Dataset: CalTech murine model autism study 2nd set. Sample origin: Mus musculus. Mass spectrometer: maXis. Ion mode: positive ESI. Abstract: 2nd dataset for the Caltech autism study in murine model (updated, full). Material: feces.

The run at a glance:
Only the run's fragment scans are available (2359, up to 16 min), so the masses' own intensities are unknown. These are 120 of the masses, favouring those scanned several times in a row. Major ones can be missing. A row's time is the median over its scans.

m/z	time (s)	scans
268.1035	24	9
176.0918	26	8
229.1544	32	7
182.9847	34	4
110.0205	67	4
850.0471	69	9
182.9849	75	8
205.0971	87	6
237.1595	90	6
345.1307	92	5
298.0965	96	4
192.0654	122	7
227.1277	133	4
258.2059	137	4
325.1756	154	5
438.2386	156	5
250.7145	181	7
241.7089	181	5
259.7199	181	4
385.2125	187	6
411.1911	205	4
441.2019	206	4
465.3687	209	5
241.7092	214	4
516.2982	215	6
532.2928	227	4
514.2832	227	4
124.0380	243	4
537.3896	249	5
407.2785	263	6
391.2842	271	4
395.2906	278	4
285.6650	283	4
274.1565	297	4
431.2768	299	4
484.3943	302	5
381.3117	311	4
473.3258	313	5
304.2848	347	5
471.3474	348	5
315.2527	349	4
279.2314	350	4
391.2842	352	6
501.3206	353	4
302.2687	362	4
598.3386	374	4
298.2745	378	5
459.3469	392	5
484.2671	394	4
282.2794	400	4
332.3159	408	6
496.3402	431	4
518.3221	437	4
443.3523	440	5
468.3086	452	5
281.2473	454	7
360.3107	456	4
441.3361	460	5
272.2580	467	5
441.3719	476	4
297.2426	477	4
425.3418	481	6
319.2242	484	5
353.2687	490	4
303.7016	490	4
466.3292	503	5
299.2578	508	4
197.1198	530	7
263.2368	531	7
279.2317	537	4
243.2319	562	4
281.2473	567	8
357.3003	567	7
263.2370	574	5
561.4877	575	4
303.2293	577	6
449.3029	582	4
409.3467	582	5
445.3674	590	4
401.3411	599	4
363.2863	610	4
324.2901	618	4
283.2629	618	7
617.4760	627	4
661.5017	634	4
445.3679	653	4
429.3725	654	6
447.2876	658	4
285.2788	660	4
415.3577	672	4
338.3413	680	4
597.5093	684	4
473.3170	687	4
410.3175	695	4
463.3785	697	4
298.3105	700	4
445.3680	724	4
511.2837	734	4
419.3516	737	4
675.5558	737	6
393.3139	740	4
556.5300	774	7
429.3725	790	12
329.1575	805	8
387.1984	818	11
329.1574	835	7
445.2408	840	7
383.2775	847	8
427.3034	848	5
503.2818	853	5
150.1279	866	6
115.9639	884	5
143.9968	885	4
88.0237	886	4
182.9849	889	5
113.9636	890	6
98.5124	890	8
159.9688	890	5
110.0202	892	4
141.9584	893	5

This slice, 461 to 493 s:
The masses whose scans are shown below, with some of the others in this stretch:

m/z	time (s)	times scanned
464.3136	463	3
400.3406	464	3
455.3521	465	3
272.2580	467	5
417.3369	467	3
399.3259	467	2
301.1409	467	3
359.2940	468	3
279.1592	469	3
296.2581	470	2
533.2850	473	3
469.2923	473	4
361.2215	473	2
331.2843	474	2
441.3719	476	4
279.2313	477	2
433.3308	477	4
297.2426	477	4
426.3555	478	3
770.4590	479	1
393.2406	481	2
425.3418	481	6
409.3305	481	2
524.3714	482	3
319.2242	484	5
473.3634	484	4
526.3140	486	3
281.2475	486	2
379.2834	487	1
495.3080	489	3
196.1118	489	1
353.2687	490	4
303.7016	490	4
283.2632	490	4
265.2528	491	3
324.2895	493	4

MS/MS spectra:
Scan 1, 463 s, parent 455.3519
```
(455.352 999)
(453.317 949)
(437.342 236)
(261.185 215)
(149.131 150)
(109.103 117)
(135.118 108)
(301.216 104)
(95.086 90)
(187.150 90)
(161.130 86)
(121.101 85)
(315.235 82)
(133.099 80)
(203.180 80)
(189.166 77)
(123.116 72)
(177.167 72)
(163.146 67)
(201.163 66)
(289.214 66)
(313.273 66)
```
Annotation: Ion formula C30H47O3+; adduct and structure open. A better scan would help confirm this.

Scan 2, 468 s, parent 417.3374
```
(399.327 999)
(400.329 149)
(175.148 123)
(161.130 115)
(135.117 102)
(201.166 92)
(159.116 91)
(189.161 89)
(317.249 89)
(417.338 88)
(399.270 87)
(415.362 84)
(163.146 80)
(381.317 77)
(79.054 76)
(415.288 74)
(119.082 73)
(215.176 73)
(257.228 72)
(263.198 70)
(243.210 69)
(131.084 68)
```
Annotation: Ion formula C27H45O3+; adduct and structure open. (p = 0.93).
Peak formulas, by exact mass: 417.338: precursor; 399.327: C27H43O2+ loss of H2O; 317.249: C21H33O2+ loss of C6H12O; 243.210: C18H27+ loss of C9H18O3; 175.148: C13H19+; 135.117: C10H15+; 79.054: C6H7+

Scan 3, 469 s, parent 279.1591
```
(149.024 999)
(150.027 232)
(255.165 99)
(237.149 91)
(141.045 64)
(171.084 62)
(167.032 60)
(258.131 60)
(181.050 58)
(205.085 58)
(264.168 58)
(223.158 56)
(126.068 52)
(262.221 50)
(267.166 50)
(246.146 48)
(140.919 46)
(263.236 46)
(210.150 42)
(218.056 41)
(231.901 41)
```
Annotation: Likely formula C16H22O4 ([M+H]+, ion C16H23O4+). (p = 0.95).
Peak formulas, by exact mass: 237.149: C14H21O3+ loss of C2H2O; 181.050: C9H9O4+ loss of C7H14; 149.024: C8H5O3+ loss of C8H18O
Ranked candidates for C16H22O4 [M+H]+: Dibutyl phthalate, CCCCOC(=O)c1ccccc1C(=O)OCCCC (0.22); Diisobutyl phthalate, CC(C)COC(=O)c1ccccc1C(=O)OCC(C)C (0.05); Octyl hydrogen phthalate, CCCCCCCCOC(=O)c1ccccc1C(=O)O (0.04); not listed (0.69)

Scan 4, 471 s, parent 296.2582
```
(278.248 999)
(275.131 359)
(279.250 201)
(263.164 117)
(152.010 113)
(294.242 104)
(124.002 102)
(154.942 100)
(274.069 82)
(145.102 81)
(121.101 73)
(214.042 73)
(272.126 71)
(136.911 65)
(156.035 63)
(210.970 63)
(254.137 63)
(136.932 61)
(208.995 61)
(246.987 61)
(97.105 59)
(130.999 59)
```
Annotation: Ion formula C18H34NO2+; adduct and structure open. (p = 1.00).
Peak formulas, by exact mass: 278.248: C18H32NO+ loss of H2O; 145.102: C11H13+; 121.101: C9H13+ loss of C9H21NO2

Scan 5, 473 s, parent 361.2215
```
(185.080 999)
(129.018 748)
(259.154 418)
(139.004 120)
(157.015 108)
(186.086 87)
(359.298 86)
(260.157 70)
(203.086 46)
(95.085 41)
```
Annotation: [M+H]+ of C18H32O7; best candidate, uncertain: Tributyl citrate, CCCCOC(=O)CC(O)(CC(=O)OCCCC)C(=O)OCCCC. A better scan would help confirm this. (p = 0.54).
Peak formulas, by exact mass: 259.154: C13H23O5+ loss of C5H10O2; 185.080: C9H13O4+ loss of C9H20O3; 129.018: C5H5O4+; 95.085: C7H11+
Ranked candidates for C18H32O7 [M+H]+: Tributyl citrate, CCCCOC(=O)CC(O)(CC(=O)OCCCC)C(=O)OCCCC (0.54); tris(2-methylpropyl) 2-hydroxypropane-1,2,3-tricarboxylate, CC(C)COC(=O)CC(O)(CC(=O)OCC(C)C)C(=O)OCC(C)C (0.06); CCCCOC(=O)CC(O)(CC(=O)OCC(C)C)C(=O)OCCCC (0.06); not listed (0.34)

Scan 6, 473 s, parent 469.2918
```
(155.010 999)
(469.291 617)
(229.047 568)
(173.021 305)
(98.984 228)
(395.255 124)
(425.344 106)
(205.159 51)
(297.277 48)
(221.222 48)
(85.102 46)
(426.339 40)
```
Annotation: Lipid LPG O-16:1 (C22H45O8P, [M+H]+); chains and positions are not fixed. (p = 0.91).
Peak formulas, by exact mass: 469.291: precursor; 395.255: C19H40O6P+ loss of C3H6O2; 229.047: C6H14O7P+; 205.159: C14H21O+; 173.021: C3H10O6P+; 155.010: C3H8O5P+; 98.984: H4O4P+; 85.102: C6H13+

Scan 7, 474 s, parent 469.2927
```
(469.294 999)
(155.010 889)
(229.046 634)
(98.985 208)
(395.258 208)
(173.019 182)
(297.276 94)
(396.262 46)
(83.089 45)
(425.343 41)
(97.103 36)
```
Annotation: Tentative composition C22H46O8P+. A better scan would help confirm this.

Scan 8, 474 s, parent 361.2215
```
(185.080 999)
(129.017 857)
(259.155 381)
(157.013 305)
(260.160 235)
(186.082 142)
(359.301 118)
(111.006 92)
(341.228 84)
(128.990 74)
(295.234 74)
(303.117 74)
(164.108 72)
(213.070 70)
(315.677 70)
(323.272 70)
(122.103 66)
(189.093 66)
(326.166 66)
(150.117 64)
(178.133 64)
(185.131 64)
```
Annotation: [M+H]+ of C18H32O7; best candidate, uncertain: Tributyl citrate, CCCCOC(=O)CC(O)(CC(=O)OCCCC)C(=O)OCCCC. (p = 0.58). Class: Carboxylic acids and derivatives.
Peak formulas, by exact mass: 259.155: C13H23O5+ loss of C5H10O2; 185.080: C9H13O4+ loss of C9H20O3; 157.013: C6H5O5+
Ranked candidates for C18H32O7 [M+H]+: Tributyl citrate, CCCCOC(=O)CC(O)(CC(=O)OCCCC)C(=O)OCCCC (0.58); tris(2-methylpropyl) 2-hydroxypropane-1,2,3-tricarboxylate, CC(C)COC(=O)CC(O)(CC(=O)OCC(C)C)C(=O)OCC(C)C (0.11); CCCCOC(=O)CC(O)(CC(=O)OCC(C)C)C(=O)OCC(C)C (0.03); CCCCOC(=O)CC(O)(CC(=O)OCC(C)C)C(=O)OCCCC (0.03); not listed (0.25)

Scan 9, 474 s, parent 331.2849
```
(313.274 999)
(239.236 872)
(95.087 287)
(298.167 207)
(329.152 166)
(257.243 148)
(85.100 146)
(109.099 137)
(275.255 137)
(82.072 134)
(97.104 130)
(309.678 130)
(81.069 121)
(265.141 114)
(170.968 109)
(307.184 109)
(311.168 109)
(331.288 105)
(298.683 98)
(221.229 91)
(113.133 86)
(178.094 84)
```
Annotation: Likely formula C19H38O4 ([M+H]+, ion C19H39O4+).

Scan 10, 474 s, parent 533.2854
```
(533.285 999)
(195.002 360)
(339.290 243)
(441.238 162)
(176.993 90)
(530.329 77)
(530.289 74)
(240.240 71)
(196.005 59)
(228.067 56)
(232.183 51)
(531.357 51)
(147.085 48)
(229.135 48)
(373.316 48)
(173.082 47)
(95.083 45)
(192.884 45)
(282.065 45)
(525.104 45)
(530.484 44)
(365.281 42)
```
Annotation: A weak lead: LPG 18:1, C24H47O9P, [M+Na]+. (p = 0.58).
Peak formulas, by exact mass: 533.285: precursor; 365.281: C19H42O4P+ loss of C5H5NaO5; 339.290: C21H39O3+ loss of C3H8NaO6P; 195.002: C3H9NaO6P+; 176.993: C3H7NaO5P+; 173.082: C8H13O4+

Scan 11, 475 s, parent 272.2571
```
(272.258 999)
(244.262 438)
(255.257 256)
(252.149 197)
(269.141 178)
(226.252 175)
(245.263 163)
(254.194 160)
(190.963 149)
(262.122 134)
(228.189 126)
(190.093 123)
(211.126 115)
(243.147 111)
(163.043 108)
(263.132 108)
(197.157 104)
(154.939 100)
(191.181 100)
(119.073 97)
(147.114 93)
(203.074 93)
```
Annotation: Ion formula C16H34NO2+; adduct and structure open. A better scan would help confirm this.

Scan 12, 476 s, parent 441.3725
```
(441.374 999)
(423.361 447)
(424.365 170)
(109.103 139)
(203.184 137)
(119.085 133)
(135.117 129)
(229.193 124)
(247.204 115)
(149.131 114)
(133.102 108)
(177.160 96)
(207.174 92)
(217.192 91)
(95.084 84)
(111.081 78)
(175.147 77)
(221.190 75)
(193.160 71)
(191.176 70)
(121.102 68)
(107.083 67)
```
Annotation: Ion formula C30H49O2+; adduct and structure open. A better scan would help confirm this.

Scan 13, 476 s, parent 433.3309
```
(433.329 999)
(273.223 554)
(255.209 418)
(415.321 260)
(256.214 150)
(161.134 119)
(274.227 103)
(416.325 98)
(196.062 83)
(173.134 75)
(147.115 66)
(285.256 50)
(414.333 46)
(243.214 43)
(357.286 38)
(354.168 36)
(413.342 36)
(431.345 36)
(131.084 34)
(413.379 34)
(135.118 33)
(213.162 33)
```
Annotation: Ion formula C27H45O4+; adduct and structure open. A better scan would help confirm this.

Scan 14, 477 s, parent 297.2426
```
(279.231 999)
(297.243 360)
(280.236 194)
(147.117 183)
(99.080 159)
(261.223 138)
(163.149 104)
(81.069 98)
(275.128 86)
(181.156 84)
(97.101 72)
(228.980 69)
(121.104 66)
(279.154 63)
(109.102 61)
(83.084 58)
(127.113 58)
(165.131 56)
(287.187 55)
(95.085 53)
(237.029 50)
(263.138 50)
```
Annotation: Ion formula C18H33O3+; adduct and structure open. A better scan would help confirm this. (p = 0.98).
Peak formulas, by exact mass: 297.243: precursor; 279.231: C18H31O2+ loss of H2O; 163.149: C12H19+ loss of C6H14O3; 147.117: C11H15+; 109.102: C8H13+ loss of C10H20O3; 99.080: C6H11O+ loss of C12H22O2; 97.101: C7H13+; 95.085: C7H11+; 81.069: C6H9+

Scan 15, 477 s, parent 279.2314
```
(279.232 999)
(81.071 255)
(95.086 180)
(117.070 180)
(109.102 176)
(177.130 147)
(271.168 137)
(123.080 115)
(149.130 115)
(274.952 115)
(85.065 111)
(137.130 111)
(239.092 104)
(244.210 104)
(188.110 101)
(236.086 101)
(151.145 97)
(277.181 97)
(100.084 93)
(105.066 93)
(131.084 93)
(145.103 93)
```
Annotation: Tentative composition C18H31O2+.

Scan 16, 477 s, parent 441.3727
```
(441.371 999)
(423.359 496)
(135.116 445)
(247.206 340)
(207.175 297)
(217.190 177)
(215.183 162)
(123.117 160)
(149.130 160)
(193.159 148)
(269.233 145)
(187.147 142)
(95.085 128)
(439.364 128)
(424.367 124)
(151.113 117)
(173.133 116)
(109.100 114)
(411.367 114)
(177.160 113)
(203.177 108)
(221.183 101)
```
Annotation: Ion formula C30H49O2+; adduct and structure open.

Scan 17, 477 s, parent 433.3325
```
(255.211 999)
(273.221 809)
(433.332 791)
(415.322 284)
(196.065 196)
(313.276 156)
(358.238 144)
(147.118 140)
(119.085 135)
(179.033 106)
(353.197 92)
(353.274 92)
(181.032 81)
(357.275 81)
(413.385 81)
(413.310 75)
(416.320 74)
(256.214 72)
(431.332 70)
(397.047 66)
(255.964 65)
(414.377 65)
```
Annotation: Ion formula C27H45O4+; adduct and structure open. A better scan would help confirm this. (p = 0.93).
Peak formulas, by exact mass: 433.332: precursor; 415.322: C27H43O3+ loss of H2O; 273.221: C19H29O+ loss of C8H16O3; 255.211: C19H27+ loss of C8H18O4; 179.033: C9H7O4+; 119.085: C9H11+

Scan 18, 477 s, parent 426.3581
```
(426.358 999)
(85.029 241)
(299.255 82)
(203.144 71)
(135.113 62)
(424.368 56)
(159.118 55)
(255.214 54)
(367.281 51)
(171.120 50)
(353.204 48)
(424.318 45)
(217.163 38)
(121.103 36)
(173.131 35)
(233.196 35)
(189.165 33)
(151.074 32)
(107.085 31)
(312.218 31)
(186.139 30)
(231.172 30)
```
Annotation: Tentative composition C25H48NO4+.

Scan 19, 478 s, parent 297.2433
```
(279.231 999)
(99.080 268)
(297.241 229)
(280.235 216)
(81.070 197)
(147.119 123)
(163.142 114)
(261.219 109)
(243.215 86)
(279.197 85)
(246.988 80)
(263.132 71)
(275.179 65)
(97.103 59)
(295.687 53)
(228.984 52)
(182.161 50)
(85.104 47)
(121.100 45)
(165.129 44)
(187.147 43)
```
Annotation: Ion formula C18H33O3+; adduct and structure open. A better scan would help confirm this. (p = 0.98).
Peak formulas, by exact mass: 297.241: precursor; 279.231: C18H31O2+ loss of H2O; 121.100: C9H13+ loss of C9H20O3; 99.080: C6H11O+ loss of C12H22O2; 81.070: C6H9+

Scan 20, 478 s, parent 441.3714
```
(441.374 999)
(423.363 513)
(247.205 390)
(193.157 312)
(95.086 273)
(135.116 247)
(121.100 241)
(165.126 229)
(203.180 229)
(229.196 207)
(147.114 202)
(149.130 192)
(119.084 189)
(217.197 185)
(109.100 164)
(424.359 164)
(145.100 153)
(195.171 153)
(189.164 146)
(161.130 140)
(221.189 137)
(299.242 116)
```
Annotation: Ion formula C30H49O2+; adduct and structure open.

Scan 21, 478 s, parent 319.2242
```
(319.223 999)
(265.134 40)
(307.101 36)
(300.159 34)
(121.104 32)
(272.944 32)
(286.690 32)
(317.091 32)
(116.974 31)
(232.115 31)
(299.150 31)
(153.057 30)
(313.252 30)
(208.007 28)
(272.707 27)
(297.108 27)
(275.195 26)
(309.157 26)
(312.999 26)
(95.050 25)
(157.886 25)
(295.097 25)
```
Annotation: Ion formula C18H32NaO3+; adduct and structure open. This ion alone may not settle the call.

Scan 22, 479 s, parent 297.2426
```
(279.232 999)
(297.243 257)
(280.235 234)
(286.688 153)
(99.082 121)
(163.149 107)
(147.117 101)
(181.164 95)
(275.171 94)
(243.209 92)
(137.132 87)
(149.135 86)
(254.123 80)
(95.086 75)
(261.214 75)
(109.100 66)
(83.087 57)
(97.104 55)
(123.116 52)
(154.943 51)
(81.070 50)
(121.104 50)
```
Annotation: Ion formula C18H33O3+; adduct and structure open. (p = 1.00).
Peak formulas, by exact mass: 297.243: precursor; 279.232: C18H31O2+ loss of H2O; 163.149: C12H19+ loss of C6H14O3; 147.117: C11H15+; 137.132: C10H17+ loss of C8H16O3; 123.116: C9H15+ loss of C9H18O3; 95.086: C7H11+; 81.070: C6H9+

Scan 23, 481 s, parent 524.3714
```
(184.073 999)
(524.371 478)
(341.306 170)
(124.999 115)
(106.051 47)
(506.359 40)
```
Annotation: [M+H]+ of LPC 18:0, C26H54NO7P (rule-based lipid annotation).
Peak formulas, by exact mass: 524.371: precursor; 506.359: C26H53NO6P+ loss of H2O; 341.306: C21H41O3+ loss of C5H14NO4P; 184.073: C5H15NO4P+; 124.999: C2H6O4P+

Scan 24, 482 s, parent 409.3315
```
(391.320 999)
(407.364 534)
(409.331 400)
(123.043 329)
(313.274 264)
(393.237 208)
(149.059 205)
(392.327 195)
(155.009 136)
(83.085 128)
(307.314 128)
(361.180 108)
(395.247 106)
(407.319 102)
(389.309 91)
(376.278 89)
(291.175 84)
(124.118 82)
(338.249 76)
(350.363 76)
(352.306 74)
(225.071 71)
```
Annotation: Ion formula C25H45O4+; adduct and structure open. (p = 0.91).
Peak formulas, by exact mass: 409.331: precursor; 391.320: C25H43O3+ loss of H2O; 313.274: C19H37O3+ loss of C6H8O; 149.059: C9H9O2+; 123.043: C7H7O2+; 83.085: C6H11+

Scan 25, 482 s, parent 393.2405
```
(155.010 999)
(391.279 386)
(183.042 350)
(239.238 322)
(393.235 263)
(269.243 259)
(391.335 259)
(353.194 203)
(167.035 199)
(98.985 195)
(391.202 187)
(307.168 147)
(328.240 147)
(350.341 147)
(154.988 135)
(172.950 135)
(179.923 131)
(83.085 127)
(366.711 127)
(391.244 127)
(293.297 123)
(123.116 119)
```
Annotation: Tentative composition C19H38O6P+.

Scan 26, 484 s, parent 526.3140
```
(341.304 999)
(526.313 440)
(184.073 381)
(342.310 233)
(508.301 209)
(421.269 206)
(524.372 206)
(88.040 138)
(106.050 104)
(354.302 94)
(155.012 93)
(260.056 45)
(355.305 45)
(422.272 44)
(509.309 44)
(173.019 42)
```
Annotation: Lipid LPS 18:0 (C24H48NO9P, [M+H]+); chains and positions are not fixed. (p = 0.91).
Peak formulas, by exact mass: 526.313: precursor; 341.304: C21H41O3+ loss of C3H8NO6P; 184.073: C5H15NO4P+; 106.050: C3H8NO3+; 88.040: C3H6NO2+

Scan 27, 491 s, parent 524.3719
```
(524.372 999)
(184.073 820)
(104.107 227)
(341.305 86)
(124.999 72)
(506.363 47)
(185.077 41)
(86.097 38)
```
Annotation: LPC 18:0, C26H54NO7P, [M+H]+; lysophosphatidylcholine by its class-specific fragments.
Peak formulas, by exact mass: 524.372: precursor; 341.305: C21H41O3+ loss of C5H14NO4P; 184.073: C5H15NO4P+; 124.999: C2H6O4P+; 104.107: C5H14NO+; 86.097: C5H12N+

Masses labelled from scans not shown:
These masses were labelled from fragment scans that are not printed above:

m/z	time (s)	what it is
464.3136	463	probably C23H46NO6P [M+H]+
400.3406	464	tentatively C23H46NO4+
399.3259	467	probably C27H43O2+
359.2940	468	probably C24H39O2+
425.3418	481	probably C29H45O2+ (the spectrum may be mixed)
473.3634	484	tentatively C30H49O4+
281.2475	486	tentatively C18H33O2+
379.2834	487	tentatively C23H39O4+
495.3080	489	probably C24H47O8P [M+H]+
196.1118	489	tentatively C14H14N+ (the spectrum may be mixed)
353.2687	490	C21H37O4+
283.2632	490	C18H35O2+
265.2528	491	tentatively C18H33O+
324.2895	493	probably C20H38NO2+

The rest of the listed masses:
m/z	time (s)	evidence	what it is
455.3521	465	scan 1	probably C30H47O3+
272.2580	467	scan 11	probably C16H34NO2+
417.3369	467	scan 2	C27H45O3+
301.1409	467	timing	probably [M+Na]+ of the molecule that gives 279.1592 (C16H22O4)
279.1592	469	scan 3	probably C16H22O4 [M+H]+
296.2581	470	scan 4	C18H34NO2+
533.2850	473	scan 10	tentatively LPG 18:1, C24H47O9P [M+Na]+
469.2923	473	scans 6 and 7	LPG O-16:1, C22H45O8P [M+H]+
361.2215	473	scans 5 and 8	tentatively Tributyl citrate, C18H32O7 [M+H]+, usually a lab contaminant
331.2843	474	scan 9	probably C19H38O4 [M+H]+
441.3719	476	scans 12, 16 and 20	probably C30H49O2+
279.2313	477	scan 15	tentatively C18H31O2+
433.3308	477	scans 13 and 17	probably C27H45O4+
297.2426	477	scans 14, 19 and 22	probably C18H33O3+
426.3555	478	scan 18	tentatively C25H48NO4+
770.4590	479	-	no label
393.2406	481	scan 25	tentatively C19H38O6P+
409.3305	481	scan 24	C25H45O4+
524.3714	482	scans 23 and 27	LPC 18:0, C26H54NO7P [M+H]+
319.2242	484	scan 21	probably C18H32NaO3+
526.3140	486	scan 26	LPS 18:0, C24H48NO9P [M+H]+
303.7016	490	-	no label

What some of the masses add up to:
- At 469 s, 2 masses probably come from one molecule, C16H22O4: 279.1592 [M+H]+ and 301.1409 [M+Na]+.